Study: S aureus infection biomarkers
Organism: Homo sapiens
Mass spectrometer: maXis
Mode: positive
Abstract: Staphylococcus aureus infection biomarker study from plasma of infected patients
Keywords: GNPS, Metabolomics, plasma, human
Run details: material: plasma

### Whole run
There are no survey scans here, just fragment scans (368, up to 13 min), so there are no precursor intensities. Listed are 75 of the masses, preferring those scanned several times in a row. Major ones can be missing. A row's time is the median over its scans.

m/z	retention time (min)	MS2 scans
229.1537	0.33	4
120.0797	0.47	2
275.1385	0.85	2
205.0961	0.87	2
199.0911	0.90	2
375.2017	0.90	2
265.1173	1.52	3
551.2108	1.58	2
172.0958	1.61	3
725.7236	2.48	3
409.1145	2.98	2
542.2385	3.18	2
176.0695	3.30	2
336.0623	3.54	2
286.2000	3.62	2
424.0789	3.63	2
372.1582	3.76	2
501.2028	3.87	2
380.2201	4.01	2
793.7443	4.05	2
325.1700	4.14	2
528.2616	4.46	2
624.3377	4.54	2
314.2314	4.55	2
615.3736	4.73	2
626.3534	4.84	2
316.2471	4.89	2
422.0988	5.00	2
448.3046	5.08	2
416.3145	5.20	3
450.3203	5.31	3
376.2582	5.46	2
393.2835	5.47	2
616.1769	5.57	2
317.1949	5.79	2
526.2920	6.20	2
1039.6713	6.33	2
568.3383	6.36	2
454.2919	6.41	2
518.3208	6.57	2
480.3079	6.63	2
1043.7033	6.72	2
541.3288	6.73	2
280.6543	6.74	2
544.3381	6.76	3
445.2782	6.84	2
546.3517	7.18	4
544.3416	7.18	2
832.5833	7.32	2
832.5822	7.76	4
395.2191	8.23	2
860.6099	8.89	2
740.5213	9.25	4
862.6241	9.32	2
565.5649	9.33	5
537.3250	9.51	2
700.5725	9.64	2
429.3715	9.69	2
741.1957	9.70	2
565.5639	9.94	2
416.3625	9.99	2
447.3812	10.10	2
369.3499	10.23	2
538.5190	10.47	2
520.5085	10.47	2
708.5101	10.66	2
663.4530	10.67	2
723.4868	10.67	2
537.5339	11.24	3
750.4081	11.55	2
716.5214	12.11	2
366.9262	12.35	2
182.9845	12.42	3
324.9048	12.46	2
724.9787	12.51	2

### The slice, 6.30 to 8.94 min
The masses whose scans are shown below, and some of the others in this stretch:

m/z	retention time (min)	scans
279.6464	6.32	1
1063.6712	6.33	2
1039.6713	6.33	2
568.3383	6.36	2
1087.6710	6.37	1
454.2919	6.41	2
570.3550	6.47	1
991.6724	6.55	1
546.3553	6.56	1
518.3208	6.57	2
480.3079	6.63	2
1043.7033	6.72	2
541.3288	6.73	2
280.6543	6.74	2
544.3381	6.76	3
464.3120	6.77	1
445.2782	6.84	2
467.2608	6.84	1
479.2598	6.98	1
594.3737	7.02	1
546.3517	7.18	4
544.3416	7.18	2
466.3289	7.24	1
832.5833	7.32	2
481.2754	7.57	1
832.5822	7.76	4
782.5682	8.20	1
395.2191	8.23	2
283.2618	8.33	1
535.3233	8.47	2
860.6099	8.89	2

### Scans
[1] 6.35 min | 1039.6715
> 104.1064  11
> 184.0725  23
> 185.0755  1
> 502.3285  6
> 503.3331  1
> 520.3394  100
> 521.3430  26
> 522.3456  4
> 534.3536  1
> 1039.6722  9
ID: Best ion formula, uncertain: C52H101N2O14P2+. Some main peaks are unassigned, so the spectrum may be mixed.

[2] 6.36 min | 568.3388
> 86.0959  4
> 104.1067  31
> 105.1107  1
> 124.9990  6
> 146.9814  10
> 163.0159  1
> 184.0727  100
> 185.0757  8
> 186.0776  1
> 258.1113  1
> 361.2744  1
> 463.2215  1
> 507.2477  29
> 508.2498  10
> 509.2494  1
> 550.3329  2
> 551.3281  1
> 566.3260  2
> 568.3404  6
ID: Probably LPC 22:6, C30H50NO7P, as [M+H]+.
Peak assignments:
- 568.3404 C30H51NO7P+ (precursor)
- 184.0727 C5H15NO4P+
- 124.9990 C2H6O4P+
- 104.1067 C5H14NO+
- 86.0959 C5H12N+

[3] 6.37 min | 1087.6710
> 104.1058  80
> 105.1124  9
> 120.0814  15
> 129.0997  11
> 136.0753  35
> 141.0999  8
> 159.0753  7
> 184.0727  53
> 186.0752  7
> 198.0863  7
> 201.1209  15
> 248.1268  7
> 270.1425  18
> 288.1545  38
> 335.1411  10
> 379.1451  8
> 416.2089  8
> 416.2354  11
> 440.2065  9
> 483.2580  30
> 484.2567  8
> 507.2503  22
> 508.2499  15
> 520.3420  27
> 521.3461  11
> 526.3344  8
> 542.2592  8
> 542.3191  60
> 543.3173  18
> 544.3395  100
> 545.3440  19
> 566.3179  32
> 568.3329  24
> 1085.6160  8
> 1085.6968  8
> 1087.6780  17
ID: Ion formula C56H101N2O14P2+; adduct and structure open. A better scan would help confirm this.

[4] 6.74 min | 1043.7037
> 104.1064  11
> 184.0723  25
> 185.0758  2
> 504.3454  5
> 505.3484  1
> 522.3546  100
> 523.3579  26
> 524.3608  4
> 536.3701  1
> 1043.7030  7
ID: Ion formula C52H105N2O14P2+; adduct and structure open. Some main peaks are unassigned, so the spectrum may be mixed.

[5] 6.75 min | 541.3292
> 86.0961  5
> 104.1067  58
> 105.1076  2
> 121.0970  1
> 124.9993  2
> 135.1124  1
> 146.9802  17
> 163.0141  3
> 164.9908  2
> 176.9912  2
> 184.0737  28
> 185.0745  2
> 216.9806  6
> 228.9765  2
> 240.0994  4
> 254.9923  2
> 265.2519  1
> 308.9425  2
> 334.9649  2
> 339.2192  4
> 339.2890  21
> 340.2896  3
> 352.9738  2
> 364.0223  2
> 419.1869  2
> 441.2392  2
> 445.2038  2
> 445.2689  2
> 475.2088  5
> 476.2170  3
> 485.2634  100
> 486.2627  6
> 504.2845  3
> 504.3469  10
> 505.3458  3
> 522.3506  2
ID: Mass differences fit C4H8 to 485.2634. Fragments with one fitting formula: 104.1067 C5H14NO+, 86.0961 C5H12N+. Commonly read as 104.1067 (choline), though other structures fit. No formula scored well. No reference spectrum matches.

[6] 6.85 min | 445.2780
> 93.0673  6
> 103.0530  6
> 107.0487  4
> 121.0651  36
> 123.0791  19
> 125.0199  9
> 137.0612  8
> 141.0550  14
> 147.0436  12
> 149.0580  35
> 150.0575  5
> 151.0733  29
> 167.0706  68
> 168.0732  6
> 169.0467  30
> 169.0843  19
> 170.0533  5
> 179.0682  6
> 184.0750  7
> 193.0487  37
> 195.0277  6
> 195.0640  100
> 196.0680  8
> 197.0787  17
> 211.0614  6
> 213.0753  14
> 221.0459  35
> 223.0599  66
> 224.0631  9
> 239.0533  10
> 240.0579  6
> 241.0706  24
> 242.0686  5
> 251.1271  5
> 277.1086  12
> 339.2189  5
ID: Fragments with one fitting formula: 121.0651 C8H9O+, 103.0530 C8H7+. No formula scored well. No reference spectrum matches.

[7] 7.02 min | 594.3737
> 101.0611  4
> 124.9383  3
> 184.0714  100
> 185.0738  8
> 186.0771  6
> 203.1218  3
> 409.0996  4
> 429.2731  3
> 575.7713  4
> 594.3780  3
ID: A weak lead: PC 21:1;O, C29H56NO9P, [M+H]+.
Peak assignments:
- 594.3780 C29H57NO9P+ (precursor)
- 184.0714 C5H15NO4P+

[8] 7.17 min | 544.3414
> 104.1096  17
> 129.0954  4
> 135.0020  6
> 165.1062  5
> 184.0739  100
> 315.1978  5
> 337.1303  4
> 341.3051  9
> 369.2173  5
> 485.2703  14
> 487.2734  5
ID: Probably LPC 20:4, C28H50NO7P, as [M+H]+. A better scan would help confirm this.
Peak assignments:
- 369.2173 C20H34O4P+

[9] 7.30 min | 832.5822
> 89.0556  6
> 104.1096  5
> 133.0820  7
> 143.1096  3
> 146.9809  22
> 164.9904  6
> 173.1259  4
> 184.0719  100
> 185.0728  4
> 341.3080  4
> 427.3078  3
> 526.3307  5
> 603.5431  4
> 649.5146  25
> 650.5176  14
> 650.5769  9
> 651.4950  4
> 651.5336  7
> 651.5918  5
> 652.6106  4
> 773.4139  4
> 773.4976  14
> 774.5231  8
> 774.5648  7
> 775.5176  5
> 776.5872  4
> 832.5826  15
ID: A weak lead: PC 40:7, C48H82NO8P, [M+H]+.
Peak assignments:
- 832.5826 C48H83NO8P+ (precursor)
- 776.5872 C46H83NO6P+ (loss of C2O2)
- 775.5176 C45H76O8P+ (loss of C3H7N)
- 184.0719 C5H15NO4P+

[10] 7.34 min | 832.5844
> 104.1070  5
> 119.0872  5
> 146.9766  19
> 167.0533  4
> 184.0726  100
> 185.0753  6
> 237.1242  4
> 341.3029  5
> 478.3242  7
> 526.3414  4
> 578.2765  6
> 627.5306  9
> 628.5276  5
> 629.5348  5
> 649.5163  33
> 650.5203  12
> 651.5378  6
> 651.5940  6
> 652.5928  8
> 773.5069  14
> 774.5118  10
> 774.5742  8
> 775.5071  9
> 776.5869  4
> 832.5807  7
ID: Best ion formula, uncertain: C46H84NNaO8P+.
Peak assignments:
- 832.5807 C46H84NNaO8P+ (precursor)
- 773.5069 C43H75NaO8P+ (loss of C3H9N)
- 526.3414 C30H50NNaO3P+
- 341.3029 C21H41O3+
- 104.1070 C5H14NO+

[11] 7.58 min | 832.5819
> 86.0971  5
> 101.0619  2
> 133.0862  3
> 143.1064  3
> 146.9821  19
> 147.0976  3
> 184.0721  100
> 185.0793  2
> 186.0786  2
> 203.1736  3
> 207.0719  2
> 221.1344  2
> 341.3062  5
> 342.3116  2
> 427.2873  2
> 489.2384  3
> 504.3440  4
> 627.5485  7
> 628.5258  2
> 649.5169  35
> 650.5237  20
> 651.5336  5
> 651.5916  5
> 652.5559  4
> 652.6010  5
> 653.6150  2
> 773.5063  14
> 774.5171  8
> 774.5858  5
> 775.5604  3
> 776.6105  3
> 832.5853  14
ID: Best ion formula, uncertain: C46H84NNaO8P+. Class: Glycerophospholipids.
Peak assignments:
- 832.5853 C46H84NNaO8P+ (precursor)
- 773.5063 C43H75NaO8P+ (loss of C3H9N)
- 651.5336 C43H71O4+
- 504.3440 C26H51NO6P+

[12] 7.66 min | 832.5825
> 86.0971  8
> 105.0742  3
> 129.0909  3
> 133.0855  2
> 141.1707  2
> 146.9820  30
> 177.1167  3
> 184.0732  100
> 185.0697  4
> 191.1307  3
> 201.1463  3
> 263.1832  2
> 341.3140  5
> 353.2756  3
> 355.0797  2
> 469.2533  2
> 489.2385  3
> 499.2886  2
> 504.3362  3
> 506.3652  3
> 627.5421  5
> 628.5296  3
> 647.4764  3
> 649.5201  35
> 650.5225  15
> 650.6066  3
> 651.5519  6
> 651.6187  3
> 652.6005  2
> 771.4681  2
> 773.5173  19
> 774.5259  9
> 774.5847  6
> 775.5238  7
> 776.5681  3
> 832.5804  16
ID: Best ion formula, uncertain: C46H84NNaO8P+.
Peak assignments:
- 832.5804 C46H84NNaO8P+ (precursor)
- 775.5238 C43H77NaO8P+ (loss of C3H7N)
- 146.9820 C2H5NaO4P+

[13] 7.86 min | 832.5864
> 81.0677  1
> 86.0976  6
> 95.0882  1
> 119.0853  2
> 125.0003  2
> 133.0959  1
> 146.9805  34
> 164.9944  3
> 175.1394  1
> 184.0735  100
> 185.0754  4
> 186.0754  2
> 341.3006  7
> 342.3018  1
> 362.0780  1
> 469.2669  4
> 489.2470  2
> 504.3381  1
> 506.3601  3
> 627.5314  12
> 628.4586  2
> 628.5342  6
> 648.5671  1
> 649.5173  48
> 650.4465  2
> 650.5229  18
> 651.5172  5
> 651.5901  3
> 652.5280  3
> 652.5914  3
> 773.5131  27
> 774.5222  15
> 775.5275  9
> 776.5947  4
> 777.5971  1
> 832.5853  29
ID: Best ion formula, uncertain: C46H84NNaO8P+.
Peak assignments:
- 832.5853 C46H84NNaO8P+ (precursor)
- 341.3006 C21H41O3+
- 146.9805 C2H5NaO4P+

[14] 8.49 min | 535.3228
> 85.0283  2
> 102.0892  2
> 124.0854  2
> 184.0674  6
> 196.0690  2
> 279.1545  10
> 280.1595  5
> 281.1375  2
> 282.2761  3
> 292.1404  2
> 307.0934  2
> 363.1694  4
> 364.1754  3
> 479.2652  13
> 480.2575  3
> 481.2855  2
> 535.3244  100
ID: Best ion formula, uncertain: C28H48NaO8+. This ion alone may not settle the call.

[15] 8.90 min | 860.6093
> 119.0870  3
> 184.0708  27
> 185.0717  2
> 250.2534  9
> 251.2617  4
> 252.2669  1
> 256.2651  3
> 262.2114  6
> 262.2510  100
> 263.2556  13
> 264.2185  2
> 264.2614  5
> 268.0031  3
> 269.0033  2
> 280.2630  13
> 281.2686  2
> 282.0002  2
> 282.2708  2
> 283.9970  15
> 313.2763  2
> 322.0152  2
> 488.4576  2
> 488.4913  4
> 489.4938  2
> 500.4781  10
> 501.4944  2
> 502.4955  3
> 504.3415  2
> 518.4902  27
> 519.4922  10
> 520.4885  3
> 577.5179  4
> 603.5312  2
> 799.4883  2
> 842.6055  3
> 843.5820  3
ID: A weak lead: Hex2Cer 34:2;O2, C46H85NO13, [M+H]+.
Peak assignments:
- 577.5179 C37H69O4+
- 518.4902 C34H64NO2+
- 500.4781 C34H62NO+
- 280.2630 C18H34NO+
- 262.2510 C18H32N+

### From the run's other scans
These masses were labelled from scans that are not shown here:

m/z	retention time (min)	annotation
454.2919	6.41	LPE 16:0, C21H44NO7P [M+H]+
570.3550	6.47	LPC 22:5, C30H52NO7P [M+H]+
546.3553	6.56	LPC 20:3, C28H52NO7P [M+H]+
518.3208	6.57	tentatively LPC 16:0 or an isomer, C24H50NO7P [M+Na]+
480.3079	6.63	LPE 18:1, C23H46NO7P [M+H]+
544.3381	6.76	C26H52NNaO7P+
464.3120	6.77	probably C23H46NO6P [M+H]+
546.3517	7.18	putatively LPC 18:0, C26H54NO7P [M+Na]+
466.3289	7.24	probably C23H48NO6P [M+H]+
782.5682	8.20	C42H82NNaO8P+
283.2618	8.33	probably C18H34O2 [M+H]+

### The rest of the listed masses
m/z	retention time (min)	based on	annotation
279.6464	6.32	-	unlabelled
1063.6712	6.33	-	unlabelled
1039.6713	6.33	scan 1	tentatively C52H101N2O14P2+ (the spectrum may be mixed)
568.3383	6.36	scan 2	likely LPC 22:6, C30H50NO7P [M+H]+
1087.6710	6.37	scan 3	probably C56H101N2O14P2+
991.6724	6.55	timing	probably [2M+H]+ of the molecule that gives 518.3208 (tentatively LPC 16:0 or an isomer)
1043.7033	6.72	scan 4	probably C52H105N2O14P2+ (the spectrum may be mixed)
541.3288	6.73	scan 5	unlabelled
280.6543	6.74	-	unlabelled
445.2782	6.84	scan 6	unlabelled
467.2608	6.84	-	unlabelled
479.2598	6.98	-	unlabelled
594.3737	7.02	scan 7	tentatively PC 21:1;O, C29H56NO9P [M+H]+
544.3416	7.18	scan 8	likely LPC 20:4, C28H50NO7P [M+H]+
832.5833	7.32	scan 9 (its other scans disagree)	tentatively PC 40:7, C48H82NO8P [M+H]+
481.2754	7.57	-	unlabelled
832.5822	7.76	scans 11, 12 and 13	tentatively C46H84NNaO8P+
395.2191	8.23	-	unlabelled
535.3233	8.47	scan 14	tentatively C28H48NaO8+
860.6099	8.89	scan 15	tentatively Hex2Cer 34:2;O2, C46H85NO13 [M+H]+

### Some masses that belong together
- At 6.57 min, 2 masses probably come from one molecule, tentatively LPC 16:0 or an isomer (C24H50NO7P): 518.3208 [M+Na]+ and 991.6724 [2M+H]+.